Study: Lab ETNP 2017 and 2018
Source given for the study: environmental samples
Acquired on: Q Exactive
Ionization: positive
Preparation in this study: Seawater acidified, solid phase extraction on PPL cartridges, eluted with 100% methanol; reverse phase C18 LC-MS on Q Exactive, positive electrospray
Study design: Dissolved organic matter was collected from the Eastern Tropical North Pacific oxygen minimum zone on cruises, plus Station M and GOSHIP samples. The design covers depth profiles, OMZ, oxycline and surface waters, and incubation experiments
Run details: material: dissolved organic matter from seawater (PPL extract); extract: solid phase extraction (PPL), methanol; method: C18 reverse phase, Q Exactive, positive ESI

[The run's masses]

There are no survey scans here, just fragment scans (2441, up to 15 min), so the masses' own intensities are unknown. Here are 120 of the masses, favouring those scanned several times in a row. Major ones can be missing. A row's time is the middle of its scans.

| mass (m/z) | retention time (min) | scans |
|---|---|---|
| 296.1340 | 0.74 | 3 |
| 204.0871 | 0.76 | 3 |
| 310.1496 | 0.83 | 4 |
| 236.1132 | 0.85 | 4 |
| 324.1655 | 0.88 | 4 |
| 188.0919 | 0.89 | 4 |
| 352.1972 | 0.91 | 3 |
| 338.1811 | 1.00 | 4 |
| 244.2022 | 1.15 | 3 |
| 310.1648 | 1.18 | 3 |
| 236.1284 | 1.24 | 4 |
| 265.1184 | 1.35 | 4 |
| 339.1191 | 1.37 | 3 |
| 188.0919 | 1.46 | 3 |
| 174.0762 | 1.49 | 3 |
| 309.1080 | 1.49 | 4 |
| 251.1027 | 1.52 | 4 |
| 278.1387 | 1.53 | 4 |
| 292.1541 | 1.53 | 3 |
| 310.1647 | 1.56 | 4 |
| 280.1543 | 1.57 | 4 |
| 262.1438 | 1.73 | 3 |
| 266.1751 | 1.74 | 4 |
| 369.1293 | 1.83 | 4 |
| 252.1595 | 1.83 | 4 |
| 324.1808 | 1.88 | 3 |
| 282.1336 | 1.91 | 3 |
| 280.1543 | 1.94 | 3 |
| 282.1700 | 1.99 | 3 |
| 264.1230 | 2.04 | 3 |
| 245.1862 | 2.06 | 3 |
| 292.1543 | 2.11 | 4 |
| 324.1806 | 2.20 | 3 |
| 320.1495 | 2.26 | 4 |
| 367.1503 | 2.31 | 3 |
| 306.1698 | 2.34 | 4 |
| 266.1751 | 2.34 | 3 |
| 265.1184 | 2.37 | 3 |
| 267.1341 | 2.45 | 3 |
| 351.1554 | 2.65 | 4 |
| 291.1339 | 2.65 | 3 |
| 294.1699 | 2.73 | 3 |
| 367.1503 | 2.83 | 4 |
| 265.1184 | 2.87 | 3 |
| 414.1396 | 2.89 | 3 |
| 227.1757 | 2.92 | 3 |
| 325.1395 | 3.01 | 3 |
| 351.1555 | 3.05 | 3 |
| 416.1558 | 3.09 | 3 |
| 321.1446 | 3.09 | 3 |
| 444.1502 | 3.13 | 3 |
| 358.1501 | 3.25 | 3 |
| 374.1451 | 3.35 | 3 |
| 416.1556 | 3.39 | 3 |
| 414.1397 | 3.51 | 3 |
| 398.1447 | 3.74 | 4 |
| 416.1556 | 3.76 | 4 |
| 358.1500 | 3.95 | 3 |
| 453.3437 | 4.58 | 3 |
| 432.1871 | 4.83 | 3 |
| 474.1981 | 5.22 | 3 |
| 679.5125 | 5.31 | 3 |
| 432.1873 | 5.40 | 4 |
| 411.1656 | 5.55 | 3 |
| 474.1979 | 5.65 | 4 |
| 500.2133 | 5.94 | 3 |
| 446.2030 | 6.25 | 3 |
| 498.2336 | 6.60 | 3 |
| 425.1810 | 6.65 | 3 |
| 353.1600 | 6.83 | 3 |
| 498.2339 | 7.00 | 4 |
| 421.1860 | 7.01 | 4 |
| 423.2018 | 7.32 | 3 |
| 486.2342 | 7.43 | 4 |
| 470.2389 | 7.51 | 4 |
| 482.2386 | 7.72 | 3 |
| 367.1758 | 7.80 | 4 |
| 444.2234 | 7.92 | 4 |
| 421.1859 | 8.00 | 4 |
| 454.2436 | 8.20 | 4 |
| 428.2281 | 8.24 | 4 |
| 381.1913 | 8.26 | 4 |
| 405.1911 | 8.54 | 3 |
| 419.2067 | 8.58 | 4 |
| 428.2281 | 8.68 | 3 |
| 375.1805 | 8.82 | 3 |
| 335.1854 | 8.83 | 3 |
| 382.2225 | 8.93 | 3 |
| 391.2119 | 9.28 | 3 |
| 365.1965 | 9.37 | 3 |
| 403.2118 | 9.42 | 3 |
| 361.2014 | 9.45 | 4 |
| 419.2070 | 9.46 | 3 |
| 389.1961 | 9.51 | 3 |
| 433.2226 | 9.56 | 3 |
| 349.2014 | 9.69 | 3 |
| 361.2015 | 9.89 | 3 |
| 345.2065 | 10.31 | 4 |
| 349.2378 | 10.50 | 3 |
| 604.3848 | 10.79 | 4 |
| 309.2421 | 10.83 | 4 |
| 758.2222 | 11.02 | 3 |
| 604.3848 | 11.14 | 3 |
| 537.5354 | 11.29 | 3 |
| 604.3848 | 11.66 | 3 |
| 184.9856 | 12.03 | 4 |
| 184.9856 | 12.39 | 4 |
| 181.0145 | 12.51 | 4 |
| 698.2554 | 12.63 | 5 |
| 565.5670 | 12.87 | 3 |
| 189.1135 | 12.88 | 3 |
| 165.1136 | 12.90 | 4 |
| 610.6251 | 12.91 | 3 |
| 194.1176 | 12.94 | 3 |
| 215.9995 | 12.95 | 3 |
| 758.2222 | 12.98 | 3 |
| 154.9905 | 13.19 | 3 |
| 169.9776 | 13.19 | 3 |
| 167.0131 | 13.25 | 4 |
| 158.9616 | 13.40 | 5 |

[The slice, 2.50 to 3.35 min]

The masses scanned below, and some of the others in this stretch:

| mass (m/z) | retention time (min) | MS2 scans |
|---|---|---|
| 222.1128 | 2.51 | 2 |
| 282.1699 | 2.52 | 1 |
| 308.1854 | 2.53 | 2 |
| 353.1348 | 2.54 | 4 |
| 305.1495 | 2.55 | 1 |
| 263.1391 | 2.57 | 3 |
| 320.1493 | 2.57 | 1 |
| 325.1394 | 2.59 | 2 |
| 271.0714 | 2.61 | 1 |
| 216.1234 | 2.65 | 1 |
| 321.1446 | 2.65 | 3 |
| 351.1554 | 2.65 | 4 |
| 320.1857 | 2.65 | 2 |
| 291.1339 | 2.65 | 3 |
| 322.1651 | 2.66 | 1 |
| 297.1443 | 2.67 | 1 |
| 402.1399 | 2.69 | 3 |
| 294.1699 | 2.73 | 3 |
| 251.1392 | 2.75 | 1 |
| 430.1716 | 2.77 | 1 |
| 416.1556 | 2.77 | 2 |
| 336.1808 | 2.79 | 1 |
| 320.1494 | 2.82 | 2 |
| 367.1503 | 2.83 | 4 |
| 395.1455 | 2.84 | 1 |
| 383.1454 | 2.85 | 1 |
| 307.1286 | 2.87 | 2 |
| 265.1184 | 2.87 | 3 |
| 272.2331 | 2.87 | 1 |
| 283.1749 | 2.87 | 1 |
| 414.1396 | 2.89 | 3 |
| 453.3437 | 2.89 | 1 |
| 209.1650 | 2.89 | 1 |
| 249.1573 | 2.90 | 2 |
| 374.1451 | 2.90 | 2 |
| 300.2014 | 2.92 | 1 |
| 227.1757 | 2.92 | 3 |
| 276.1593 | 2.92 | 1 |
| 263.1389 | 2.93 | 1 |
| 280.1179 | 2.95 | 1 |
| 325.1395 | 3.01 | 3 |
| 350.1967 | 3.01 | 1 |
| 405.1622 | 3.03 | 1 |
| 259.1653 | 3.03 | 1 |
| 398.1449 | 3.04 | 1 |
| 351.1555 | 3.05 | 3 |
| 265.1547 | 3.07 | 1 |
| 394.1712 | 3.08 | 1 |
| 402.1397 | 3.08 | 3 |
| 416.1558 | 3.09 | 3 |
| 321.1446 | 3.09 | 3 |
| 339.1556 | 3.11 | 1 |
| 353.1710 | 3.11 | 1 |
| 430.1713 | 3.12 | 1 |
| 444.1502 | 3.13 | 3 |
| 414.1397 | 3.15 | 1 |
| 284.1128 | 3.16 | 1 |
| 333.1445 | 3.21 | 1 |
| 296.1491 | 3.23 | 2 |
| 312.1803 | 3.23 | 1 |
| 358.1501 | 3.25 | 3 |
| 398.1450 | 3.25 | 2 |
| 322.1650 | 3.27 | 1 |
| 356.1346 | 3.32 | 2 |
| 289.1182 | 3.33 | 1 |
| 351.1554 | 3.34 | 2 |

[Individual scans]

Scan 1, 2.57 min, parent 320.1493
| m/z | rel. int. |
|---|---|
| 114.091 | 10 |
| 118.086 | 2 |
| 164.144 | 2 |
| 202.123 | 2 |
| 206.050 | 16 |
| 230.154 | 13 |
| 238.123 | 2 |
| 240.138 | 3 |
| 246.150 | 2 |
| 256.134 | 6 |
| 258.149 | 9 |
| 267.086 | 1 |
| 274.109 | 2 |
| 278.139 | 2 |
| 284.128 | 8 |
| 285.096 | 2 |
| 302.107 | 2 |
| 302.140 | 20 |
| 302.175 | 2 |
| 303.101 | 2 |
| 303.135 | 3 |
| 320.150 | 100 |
Best ion formula, uncertain: C17H22NO5+.
Peak assignments:
  114.091 C6H12NO+
  118.086 C5H12NO2+
  164.144 C11H18N+ loss of C6H4O5
  202.123 C13H16NO+ loss of C4H6O4
  230.154 C15H20NO+ loss of C2H2O4
  238.123 C16H16NO+
  240.138 C16H18NO+ loss of CH4O4
  246.150 C15H20NO2+ loss of C2H2O3
  256.134 C16H18NO2+ loss of CH2O2 + H2O
  258.149 C16H20NO2+ loss of CH2O3
  274.109 C15H16NO4+ loss of C2H6O
  278.139 C15H20NO4+ loss of C2H2O
  284.128 C17H18NO3+ loss of 2 H2O
  302.140 C17H20NO4+ loss of H2O
  320.150 precursor

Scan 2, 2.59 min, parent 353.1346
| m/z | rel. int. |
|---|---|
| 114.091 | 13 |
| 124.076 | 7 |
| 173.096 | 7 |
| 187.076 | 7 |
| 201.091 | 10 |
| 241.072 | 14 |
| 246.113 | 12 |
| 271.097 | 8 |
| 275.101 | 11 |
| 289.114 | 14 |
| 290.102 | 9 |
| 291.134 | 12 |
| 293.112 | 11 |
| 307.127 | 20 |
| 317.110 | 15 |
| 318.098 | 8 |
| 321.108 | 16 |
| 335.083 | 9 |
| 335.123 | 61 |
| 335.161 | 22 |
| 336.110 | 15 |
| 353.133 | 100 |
Best ion formula, uncertain: C16H21N2O7+.
Peak assignments:
  114.091 C6H12NO+
  124.076 C7H10NO+
  173.096 C12H13O+ loss of C4H8N2O6
  187.076 C12H11O2+ loss of C4H10N2O5
  201.091 C13H13O2+ loss of C3H8N2O5
  241.072 C14H11NO3+•
  246.113 C14H16NO3+ loss of C2H5NO4
  275.101 C11H17NO7+•
  290.102 C15H16NO5+ loss of CH5NO2
  291.134 C15H19N2O4+ loss of CH2O3
  318.098 C16H16NO6+ loss of H2O + NH3
  321.108 C15H17N2O6+ loss of CH4O
  335.123 C16H19N2O6+ loss of H2O
  353.133 precursor

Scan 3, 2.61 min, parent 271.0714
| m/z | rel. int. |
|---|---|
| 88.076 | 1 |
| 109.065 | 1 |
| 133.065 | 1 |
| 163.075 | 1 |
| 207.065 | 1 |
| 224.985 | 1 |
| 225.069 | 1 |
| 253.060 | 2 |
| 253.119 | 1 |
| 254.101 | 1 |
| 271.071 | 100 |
Best ion formula, uncertain: C14H11N2O4+.

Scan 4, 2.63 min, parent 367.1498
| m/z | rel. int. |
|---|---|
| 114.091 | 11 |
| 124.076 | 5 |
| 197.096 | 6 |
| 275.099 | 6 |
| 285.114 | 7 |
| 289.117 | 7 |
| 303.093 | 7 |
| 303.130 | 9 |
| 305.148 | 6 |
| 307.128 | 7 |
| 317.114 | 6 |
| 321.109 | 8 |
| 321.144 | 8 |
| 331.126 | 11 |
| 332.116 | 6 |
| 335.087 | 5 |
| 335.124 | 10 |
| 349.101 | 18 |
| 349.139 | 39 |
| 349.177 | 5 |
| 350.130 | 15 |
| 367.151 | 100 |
Best ion formula, uncertain: C17H23N2O7+. This ion alone may not settle the call.
Peak assignments:
  114.091 C6H12NO+
  124.076 C7H10NO+
  197.096 C14H13O+ loss of C3H10N2O6
  275.099 C11H17NO7+•
  289.117 C15H17N2O4+ loss of C2H6O3
  305.148 C16H21N2O4+ loss of CH2O3
  307.128 C15H19N2O5+ loss of C2H4O2
  317.114 C16H17N2O5+
  321.109 C15H17N2O6+ loss of C2H6O
  321.144 C16H21N2O5+ loss of CH2O2
  335.124 C16H19N2O6+ loss of CH4O
  349.139 C17H21N2O6+ loss of H2O
  367.151 precursor

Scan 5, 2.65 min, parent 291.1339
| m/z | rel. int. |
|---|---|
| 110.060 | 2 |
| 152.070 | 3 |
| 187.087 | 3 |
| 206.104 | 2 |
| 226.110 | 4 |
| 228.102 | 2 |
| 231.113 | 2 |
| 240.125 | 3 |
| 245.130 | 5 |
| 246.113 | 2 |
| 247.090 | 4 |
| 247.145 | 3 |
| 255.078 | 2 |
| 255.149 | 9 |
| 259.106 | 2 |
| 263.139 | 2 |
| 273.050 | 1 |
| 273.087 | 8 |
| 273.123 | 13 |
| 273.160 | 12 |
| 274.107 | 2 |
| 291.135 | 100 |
Best ion formula, uncertain: C15H19N2O4+.

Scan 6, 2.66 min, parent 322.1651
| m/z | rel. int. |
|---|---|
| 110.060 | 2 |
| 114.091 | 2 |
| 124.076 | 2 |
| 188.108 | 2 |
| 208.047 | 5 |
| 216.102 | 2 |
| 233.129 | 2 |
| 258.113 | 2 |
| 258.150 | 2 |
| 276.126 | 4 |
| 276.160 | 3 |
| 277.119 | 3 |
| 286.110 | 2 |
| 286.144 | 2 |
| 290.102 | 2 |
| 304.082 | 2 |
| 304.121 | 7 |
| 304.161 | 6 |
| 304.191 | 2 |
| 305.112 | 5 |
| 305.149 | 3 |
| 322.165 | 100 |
Best ion formula, uncertain: C17H24NO5+.

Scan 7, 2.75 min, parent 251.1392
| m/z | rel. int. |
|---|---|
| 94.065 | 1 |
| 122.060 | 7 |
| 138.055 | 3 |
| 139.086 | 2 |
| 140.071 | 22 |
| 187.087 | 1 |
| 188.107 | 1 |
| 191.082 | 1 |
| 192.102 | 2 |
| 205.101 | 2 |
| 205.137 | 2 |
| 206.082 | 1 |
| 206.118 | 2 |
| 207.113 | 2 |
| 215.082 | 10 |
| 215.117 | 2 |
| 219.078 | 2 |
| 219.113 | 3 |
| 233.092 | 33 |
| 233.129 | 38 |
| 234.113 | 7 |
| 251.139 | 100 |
C13H19N2O3+; most likely C13H18N2O3 as [M+H]+. No structure assigned.
Possible structures for C13H18N2O3 [M+H]+ (probability):
  Cladosin C (major tautomer), CC(C)=C1NC(=O)C(C(=N)C=CCC(C)O)=C1O 0.14
  not listed 0.86
Peak assignments:
  122.060 C7H8NO+ loss of C6H11NO2
  138.055 C7H8NO2+ loss of C6H11NO
  139.086 C7H11N2O+ loss of C6H8O2
  140.071 C7H10NO2+ loss of C6H9NO
  192.102 C11H14NO2+ loss of C2H5NO
  206.118 C12H16NO2+ loss of CH3NO
  207.113 C11H15N2O2+ loss of C2H4O
  215.117 C13H15N2O+ loss of 2 H2O
  219.113 C12H15N2O2+ loss of CH4O
  233.129 C13H17N2O2+ loss of H2O
  234.113 C13H16NO3+ loss of NH3
  251.139 precursor

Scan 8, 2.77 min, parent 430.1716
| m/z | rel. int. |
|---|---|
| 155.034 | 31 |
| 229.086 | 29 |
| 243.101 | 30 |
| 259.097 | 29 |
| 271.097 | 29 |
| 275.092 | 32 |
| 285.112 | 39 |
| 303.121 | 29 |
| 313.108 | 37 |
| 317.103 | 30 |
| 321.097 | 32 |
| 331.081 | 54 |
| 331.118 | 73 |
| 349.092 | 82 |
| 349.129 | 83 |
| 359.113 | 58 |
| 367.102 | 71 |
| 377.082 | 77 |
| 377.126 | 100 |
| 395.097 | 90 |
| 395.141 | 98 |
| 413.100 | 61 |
Ion formula C19H28NO10+; adduct and structure open.
Peak assignments:
  155.034 C7H7O4+
  229.086 C14H13O3+
  271.097 C16H15O4+
  285.112 C17H17O4+
  303.121 C17H19O5+
  313.108 C18H17O5+
  317.103 C17H17O6+
  321.097 C16H17O7+
  331.081 C17H15O7+
  331.118 C18H19O6+
  349.092 C17H17O8+
  349.129 C18H21O7+
  359.113 C19H19O7+
  367.102 C17H19O9+

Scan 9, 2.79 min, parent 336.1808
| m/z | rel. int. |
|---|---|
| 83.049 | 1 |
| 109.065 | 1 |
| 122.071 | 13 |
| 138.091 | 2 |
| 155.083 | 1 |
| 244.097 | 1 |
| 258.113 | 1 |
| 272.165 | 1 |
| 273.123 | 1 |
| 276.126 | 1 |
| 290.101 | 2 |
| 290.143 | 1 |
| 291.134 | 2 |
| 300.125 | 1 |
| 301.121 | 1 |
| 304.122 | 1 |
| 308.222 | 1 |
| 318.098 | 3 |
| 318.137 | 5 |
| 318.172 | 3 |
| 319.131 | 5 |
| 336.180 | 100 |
Best ion formula, uncertain: C18H26NO5+. The call may need more than this one scan.

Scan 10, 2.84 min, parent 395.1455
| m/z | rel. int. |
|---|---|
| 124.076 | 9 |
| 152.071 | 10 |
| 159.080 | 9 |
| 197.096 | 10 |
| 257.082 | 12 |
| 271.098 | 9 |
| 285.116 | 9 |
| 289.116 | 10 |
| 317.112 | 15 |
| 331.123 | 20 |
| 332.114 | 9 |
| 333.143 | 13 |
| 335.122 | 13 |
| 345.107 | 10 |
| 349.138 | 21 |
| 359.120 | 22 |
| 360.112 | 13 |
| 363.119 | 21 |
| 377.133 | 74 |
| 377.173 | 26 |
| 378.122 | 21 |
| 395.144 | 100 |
Losses from the precursor: CH4O to 363.119. Fragments with one fitting formula: 152.071 C8H10NO2+, 124.076 C7H10NO+. Formula: undetermined. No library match.

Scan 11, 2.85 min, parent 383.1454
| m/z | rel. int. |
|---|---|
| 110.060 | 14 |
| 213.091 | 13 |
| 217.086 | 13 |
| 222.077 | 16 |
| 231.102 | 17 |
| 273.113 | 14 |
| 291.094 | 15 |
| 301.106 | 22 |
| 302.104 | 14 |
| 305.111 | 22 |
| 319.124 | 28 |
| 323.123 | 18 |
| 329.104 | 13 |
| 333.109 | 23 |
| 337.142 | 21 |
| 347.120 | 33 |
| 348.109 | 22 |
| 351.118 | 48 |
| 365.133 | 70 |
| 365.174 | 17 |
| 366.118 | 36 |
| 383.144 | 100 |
Best ion formula, uncertain: C17H23N2O8+. A better scan would help confirm this.
Peak assignments:
  110.060 C6H8NO+
  213.091 C14H13O2+ loss of C3H10N2O6
  217.086 C13H13O3+ loss of C4H10N2O5
  222.077 C11H12NO4+ loss of C6H11NO4
  231.102 C14H15O3+ loss of C3H8N2O5
  273.113 C16H17O4+ loss of CH6N2O4
  291.094 C11H17NO8+•
  302.104 C16H16NO5+
  305.111 C12H19NO8+•
  323.123 C15H19N2O6+ loss of C2H4O2
  333.109 C16H17N2O6+
  348.109 C17H18NO7+ loss of H2O + NH3
  351.118 C16H19N2O7+ loss of CH4O
  365.133 C17H21N2O7+ loss of H2O
  366.118 C17H20NO8+ loss of NH3
  383.144 precursor

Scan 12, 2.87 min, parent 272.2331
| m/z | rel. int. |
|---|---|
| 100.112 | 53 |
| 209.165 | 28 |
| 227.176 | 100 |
Losses from the precursor: C2H7N to 227.176. Formula candidates: C14H30N3O2+, score 0.86. The first would be C14H29N3O2 as [M+H]+. Under C14H30N3O2+: assigned product ions: 227.176 C12H23N2O2+, 209.165 C12H21N2O+, 100.112 C6H14N+. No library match.

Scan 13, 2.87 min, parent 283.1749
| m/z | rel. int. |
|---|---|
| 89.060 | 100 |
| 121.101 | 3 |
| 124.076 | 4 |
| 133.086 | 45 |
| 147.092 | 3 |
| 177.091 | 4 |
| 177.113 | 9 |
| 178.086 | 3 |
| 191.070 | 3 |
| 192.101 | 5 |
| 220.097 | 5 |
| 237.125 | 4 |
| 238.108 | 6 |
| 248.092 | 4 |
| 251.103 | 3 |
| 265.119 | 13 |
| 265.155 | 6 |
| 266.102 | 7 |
Fragments with one fitting formula: 133.086 C6H13O3+, 89.060 C4H9O2+. Formula candidates: C12H27O7+, score 0.38. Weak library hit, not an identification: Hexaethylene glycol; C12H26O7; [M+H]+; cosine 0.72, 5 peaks.

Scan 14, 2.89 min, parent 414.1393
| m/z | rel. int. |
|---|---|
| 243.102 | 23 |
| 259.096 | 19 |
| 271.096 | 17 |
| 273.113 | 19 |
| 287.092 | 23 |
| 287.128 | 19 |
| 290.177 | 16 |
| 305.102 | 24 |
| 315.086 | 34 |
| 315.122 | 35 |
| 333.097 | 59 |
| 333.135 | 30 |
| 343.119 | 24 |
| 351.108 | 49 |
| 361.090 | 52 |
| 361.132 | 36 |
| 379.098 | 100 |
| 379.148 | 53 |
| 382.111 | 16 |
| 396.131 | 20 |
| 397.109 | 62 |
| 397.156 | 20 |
C18H24NO10+; most likely C18H20O10 as [M+NH4]+. No structure assigned.

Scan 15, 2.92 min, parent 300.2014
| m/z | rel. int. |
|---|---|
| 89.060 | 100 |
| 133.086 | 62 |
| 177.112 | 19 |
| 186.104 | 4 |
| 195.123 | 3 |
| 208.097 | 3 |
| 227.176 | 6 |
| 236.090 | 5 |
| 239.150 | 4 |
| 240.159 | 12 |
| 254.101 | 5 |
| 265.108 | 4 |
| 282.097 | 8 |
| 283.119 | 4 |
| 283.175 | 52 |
Best structure, with high confidence: Hexaethylene glycol, OCCOCCOCCOCCOCCOCCO (C12H26O7, [M+NH4]+). Likely class: Organooxygen compounds.
Possible structures for C12H26O7 [M+NH4]+ (probability):
  Hexaethylene glycol, OCCOCCOCCOCCOCCOCCO 0.93
  not listed 0.07
Peak assignments:
  89.060 C4H9O2+ (*CCOCCO)
  133.086 C6H13O3+ (*CCOCCOCCO)
  239.150 C10H23O6+ (*OCCOCCOCCOCCOCCO)
  283.175 C12H27O7+ loss of NH3

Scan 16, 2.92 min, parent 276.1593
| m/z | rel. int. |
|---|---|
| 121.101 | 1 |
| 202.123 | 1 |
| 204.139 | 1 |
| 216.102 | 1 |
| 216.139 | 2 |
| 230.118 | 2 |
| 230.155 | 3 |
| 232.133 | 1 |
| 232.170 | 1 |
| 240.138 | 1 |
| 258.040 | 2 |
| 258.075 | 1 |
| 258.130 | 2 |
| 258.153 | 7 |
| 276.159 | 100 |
Best ion formula, uncertain: C16H22NO3+.
Possible structures for C16H21NO3 [M+H]+ (probability):
  Annotine, CC12CC34C5CCCN3CC=CC4(O)C1CC5OC2=O 0.09
  Annotinine, CC1CC23C4CCCN2CC2OC2C13C1CC4OC1=O 0.04
  O=C1CC2=C(CCCN3CCC4=CCC(O)CC423)CO1 0.04
  not listed 0.83
Peak assignments:
  121.101 C9H13+ loss of C7H9NO3
  202.123 C13H16NO+ loss of C3H6O2
  204.139 C13H18NO+ loss of C3H4O2
  216.102 C13H14NO2+ loss of C3H8O
  216.139 C14H18NO+ loss of C2H4O2
  230.118 C14H16NO2+ loss of C2H6O
  230.155 C15H20NO+ loss of CH2O2
  232.133 C14H18NO2+ loss of C2H4O
  232.170 C15H22NO+ loss of CO2
  240.138 C16H18NO+ loss of 2 H2O
  276.159 precursor

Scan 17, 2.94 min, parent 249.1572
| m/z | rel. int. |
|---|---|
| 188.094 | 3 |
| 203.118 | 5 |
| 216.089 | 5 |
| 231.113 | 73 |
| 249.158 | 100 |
Ion formula C12H22N2NaO2+; adduct and structure open. This ion alone may not settle the call.

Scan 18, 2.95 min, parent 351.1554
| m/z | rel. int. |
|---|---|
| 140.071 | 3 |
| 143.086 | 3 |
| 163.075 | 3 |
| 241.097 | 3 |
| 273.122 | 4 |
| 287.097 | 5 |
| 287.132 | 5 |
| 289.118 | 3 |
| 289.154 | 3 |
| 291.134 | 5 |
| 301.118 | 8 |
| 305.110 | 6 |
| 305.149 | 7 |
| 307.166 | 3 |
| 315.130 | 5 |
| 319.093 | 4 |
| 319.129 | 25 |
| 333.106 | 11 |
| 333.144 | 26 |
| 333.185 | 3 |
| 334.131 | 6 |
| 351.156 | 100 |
Best ion formula, uncertain: C17H23N2O6+.
Peak assignments:
  140.071 C7H10NO2+
  143.086 C11H11+
  163.075 C10H11O2+ loss of C7H12N2O4
  241.097 C14H13N2O2+
  273.122 C12H19NO6+•
  289.118 C15H17N2O4+ loss of C2H6O2
  289.154 C16H21N2O3+ loss of CH2O3
  291.134 C15H19N2O4+ loss of C2H4O2
  301.118 C16H17N2O4+
  305.149 C16H21N2O4+ loss of CH2O2
  307.166 C16H23N2O4+ loss of CO2
  319.129 C16H19N2O5+ loss of CH4O
  333.144 C17H21N2O5+ loss of H2O
  351.156 precursor

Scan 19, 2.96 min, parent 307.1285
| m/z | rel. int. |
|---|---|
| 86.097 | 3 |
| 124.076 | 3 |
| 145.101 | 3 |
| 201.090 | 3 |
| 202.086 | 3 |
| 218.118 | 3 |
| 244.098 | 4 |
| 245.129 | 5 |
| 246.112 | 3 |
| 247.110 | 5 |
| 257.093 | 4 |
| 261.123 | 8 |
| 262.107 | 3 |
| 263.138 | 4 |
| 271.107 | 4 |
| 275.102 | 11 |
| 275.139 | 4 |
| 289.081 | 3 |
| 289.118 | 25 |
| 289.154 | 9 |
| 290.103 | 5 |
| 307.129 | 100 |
Best ion formula, uncertain: C15H19N2O5+.
Peak assignments:
  86.097 C5H12N+
  124.076 C7H10NO+ loss of C8H9NO4
  145.101 C11H13+ loss of C4H6N2O5
  202.086 C12H12NO2+ loss of C3H7NO3
  218.118 C13H16NO2+ loss of C2H3NO3
  245.129 C14H17N2O2+ loss of CH2O3
  246.112 C14H16NO3+ loss of CH3NO2
  257.093 C14H13N2O3+
  261.123 C14H17N2O3+ loss of CH2O2
  262.107 C14H16NO4+ loss of CH3NO
  263.138 C14H19N2O3+ loss of CO2
  271.107 C15H15N2O3+ loss of 2 H2O
  275.102 C14H15N2O4+ loss of CH4O
  289.118 C15H17N2O4+ loss of H2O
  290.103 C15H16NO5+ loss of NH3
  307.129 precursor

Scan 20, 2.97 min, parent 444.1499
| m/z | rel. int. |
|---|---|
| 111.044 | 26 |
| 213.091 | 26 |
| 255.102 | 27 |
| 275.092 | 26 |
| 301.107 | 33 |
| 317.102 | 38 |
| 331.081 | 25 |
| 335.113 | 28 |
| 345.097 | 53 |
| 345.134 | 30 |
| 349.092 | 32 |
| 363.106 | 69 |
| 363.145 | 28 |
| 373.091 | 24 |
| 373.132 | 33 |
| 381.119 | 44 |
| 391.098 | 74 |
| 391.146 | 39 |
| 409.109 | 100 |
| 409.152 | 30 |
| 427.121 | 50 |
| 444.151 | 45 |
Ion formula C19H26NO11+; adduct and structure open.
Peak assignments:
  111.044 C6H7O2+
  213.091 C14H13O2+
  255.102 C16H15O3+
  275.092 C15H15O5+ loss of C4H11NO6
  301.107 C17H17O5+
  317.102 C17H17O6+
  331.081 C17H15O7+
  335.113 C17H19O7+ loss of C2H7NO4
  345.097 C18H17O7+
  349.092 C17H17O8+
  373.091 C19H17O8+
  381.119 C18H21O9+ loss of CH5NO2
  391.146 C16H25NO10+•
  444.151 precursor

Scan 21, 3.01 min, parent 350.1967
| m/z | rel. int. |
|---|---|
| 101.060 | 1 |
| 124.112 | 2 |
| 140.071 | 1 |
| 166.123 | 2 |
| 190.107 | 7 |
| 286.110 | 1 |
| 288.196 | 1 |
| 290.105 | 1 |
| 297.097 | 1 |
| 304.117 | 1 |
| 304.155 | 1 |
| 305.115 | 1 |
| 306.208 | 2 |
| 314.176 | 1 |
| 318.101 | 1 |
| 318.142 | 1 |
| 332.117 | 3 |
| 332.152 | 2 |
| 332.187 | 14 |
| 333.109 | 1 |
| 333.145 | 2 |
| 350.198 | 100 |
Best ion formula, uncertain: C19H28NO5+. A better scan would help confirm this.
Peak assignments:
  101.060 C5H9O2+
  124.112 C8H14N+
  140.071 C7H10NO2+
  166.123 C10H16NO+ loss of C9H12O4
  190.107 C8H16NO4+ loss of C11H12O
  288.196 C18H26NO2+ loss of CH2O3
  304.155 C17H22NO4+ loss of C2H6O
  306.208 C18H28NO3+ loss of CO2
  314.176 C19H24NO3+ loss of 2 H2O
  332.187 C19H26NO4+ loss of H2O
  350.198 precursor

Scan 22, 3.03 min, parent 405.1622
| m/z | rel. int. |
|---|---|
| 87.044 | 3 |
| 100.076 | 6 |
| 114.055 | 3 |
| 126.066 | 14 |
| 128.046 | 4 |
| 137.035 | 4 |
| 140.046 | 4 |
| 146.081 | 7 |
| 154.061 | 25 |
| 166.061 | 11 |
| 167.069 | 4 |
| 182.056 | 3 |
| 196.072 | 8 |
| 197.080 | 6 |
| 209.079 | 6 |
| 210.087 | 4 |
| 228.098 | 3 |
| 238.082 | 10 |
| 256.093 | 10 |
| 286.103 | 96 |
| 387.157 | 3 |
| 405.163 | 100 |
Fragments with one fitting formula: 154.061 C6H8N3O2+, 146.081 C6H12NO3+, 126.066 C5H8N3O+, 100.076 C5H10NO+. Formula candidates: C15H25N4O9+, score 0.39. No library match.

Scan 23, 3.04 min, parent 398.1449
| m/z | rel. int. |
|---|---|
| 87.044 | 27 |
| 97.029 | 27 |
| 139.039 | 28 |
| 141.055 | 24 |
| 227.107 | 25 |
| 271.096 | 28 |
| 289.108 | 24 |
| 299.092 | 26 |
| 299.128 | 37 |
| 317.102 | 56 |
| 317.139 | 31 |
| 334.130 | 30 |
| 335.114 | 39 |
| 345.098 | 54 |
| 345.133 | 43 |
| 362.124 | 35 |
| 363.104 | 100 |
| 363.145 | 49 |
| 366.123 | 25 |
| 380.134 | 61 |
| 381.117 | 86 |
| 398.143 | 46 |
Ion formula C18H24NO9+; adduct and structure open.
Peak assignments:
  87.044 C4H7O2+
  97.029 C5H5O2+
  139.039 C7H7O3+
  141.055 C7H9O3+
  227.107 C15H15O2+ loss of C3H9NO7
  271.096 C16H15O4+
  289.108 C16H17O5+ loss of C2H7NO4
  299.092 C17H15O5+
  317.102 C17H17O6+
  334.130 C17H20NO6+ loss of CH2O2 + H2O
  335.114 C17H19O7+ loss of CH5NO2
  345.098 C18H17O7+ loss of 2 H2O + NH3
  362.124 C18H20NO7+ loss of 2 H2O
  380.134 C18H22NO8+ loss of H2O
  381.117 C18H21O9+ loss of NH3
  398.143 precursor

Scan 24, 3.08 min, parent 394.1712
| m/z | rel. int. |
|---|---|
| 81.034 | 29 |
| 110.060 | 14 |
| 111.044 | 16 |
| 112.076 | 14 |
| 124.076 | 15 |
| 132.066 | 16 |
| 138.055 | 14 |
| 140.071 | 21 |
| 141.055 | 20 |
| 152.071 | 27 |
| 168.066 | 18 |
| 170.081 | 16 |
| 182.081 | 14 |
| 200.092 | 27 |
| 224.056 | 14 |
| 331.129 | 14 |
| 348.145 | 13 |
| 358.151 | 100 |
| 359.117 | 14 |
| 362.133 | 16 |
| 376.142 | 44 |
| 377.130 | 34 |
Losses from the precursor: 2 H2O to 358.151. Fragments with one fitting formula: 152.071 C8H10NO2+, 141.055 C7H9O3+, 140.071 C7H10NO2+, 138.055 C7H8NO2+, 132.066 C5H10NO3+, 124.076 C7H10NO+, 112.076 C6H10NO+, 111.044 C6H7O2+, 110.060 C6H8NO+, 81.034 C5H5O+. Formula: undetermined. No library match.

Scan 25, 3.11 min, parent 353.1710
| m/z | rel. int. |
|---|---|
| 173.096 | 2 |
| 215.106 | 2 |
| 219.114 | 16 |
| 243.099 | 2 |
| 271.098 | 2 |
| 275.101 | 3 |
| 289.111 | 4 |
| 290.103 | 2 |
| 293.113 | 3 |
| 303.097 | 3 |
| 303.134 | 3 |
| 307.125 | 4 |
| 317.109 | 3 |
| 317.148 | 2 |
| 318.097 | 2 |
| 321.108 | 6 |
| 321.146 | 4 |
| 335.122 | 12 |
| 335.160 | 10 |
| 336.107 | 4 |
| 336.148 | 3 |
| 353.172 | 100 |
Best ion formula, uncertain: C17H25N2O6+. A better scan would help confirm this.
Peak assignments:
  173.096 C12H13O+ loss of C5H12N2O5
  215.106 C14H15O2+ loss of C3H10N2O4
  219.114 C12H15N2O2+ loss of C5H10O4
  290.103 C15H16NO5+
  293.113 C14H17N2O5+ loss of C3H8O
  303.134 C16H19N2O4+
  321.146 C16H21N2O5+ loss of CH4O
  335.160 C17H23N2O5+ loss of H2O
  353.172 precursor

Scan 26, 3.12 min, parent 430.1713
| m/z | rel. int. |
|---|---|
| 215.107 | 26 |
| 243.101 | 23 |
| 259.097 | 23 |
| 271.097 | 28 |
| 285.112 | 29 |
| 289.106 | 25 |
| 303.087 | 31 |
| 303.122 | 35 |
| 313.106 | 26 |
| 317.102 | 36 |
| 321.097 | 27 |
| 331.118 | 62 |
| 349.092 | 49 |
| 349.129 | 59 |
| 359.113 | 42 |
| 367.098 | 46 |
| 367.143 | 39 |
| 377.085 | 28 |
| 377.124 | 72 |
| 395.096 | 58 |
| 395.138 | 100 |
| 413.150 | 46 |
C19H28NO10+; most likely C19H24O10 as [M+NH4]+. No structure assigned.
Peak assignments:
  215.107 C14H15O2+
  271.097 C16H15O4+
  285.112 C17H17O4+
  289.106 C16H17O5+
  303.087 C16H15O6+
  303.122 C17H19O5+
  317.102 C17H17O6+
  321.097 C16H17O7+
  331.118 C18H19O6+
  349.092 C17H17O8+
  349.129 C18H21O7+
  359.113 C19H19O7+
  377.124 C19H21O8+ loss of 2 H2O + NH3

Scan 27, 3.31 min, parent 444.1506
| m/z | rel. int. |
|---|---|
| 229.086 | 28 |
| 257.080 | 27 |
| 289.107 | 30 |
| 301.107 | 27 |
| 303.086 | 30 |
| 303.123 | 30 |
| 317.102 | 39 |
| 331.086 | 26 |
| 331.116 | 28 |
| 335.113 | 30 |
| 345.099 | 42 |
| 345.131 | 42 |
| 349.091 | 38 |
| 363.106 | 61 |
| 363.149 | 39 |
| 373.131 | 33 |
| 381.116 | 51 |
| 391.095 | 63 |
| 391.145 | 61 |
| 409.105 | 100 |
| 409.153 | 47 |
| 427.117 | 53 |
C19H26NO11+; most likely C19H22O11 as [M+NH4]+. No structure assigned.
Peak assignments:
  229.086 C14H13O3+
  289.107 C16H17O5+ loss of C3H9NO6
  301.107 C17H17O5+
  303.086 C16H15O6+
  303.123 C17H19O5+ loss of C2H7NO6
  317.102 C17H17O6+
  331.116 C18H19O6+
  335.113 C17H19O7+ loss of C2H7NO4
  349.091 C17H17O8+
  363.106 C18H19O8+
  381.116 C18H21O9+ loss of CH5NO2

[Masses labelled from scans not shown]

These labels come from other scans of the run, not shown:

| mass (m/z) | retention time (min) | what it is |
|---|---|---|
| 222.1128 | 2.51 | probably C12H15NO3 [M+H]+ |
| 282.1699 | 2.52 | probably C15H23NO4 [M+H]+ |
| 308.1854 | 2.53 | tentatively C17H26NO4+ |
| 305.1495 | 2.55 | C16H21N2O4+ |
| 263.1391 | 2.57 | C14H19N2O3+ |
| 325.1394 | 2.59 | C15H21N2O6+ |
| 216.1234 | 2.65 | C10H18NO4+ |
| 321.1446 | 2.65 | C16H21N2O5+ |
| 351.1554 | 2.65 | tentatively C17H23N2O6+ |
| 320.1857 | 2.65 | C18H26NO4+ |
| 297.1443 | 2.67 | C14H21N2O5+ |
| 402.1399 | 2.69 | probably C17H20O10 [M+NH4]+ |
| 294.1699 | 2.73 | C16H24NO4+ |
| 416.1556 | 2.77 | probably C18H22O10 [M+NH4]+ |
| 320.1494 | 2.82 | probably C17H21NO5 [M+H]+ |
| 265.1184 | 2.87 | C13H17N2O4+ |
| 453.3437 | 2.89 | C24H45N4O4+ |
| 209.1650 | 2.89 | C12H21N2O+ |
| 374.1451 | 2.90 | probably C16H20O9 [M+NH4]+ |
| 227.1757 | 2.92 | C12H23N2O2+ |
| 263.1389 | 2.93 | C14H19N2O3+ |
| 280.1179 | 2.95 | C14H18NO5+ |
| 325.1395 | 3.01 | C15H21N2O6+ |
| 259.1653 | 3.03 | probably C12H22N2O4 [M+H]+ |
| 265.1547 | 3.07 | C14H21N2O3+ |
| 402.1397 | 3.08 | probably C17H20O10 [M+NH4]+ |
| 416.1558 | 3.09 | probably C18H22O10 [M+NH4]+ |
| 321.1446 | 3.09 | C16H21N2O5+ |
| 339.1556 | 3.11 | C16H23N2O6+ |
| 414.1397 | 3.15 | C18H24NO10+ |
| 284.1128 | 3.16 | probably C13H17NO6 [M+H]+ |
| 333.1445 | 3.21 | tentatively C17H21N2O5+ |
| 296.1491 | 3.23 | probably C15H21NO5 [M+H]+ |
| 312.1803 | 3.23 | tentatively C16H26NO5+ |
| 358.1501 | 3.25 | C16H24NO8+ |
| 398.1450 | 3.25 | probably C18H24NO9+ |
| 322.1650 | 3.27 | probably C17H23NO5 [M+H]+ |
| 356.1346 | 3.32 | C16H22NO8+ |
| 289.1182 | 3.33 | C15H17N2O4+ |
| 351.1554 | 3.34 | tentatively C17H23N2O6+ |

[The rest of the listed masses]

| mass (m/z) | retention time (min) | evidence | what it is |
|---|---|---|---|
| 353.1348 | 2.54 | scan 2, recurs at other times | tentatively C16H21N2O7+ (perhaps background, or a peak's tail) |
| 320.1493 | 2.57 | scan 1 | tentatively C17H22NO5+ |
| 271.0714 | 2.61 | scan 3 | tentatively C14H11N2O4+ |
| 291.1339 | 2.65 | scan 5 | tentatively C15H19N2O4+ |
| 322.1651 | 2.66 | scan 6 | tentatively C17H24NO5+ |
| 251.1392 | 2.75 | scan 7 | probably C13H18N2O3 [M+H]+ |
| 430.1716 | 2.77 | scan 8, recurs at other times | C19H28NO10+ (perhaps background, or a peak's tail) |
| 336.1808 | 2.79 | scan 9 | tentatively C18H26NO5+ |
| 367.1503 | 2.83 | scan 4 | tentatively C17H23N2O7+ |
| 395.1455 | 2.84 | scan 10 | not assigned |
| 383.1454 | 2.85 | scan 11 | tentatively C17H23N2O8+ |
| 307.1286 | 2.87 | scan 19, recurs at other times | tentatively C15H19N2O5+ (perhaps background, or a peak's tail) |
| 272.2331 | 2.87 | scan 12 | not assigned |
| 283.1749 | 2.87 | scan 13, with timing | probably [M+H]+ of the molecule that gives 300.2014 (Hexaethylene glycol), usually a lab contaminant |
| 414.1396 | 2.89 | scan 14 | probably C18H20O10 [M+NH4]+ |
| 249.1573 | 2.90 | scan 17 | probably C12H22N2NaO2+ |
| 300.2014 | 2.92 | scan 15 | Hexaethylene glycol, C12H26O7 [M+NH4]+, usually a lab contaminant |
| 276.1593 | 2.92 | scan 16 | tentatively C16H22NO3+ |
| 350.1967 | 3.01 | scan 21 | tentatively C19H28NO5+ |
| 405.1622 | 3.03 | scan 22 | not assigned |
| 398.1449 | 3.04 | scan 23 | C18H24NO9+ |
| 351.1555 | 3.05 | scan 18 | tentatively C17H23N2O6+ |
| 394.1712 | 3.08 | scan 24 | not assigned |
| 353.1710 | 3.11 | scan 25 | tentatively C17H25N2O6+ |
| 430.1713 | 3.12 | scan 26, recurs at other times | probably C19H24O10 [M+NH4]+ (perhaps background, or a peak's tail) |
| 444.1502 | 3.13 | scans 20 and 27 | probably C19H22O11 [M+NH4]+ |

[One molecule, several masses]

- At 2.92 min, 2 masses probably come from one molecule, Hexaethylene glycol (C12H26O7), usually a lab contaminant: 300.2014 [M+NH4]+ and 283.1749 [M+H]+.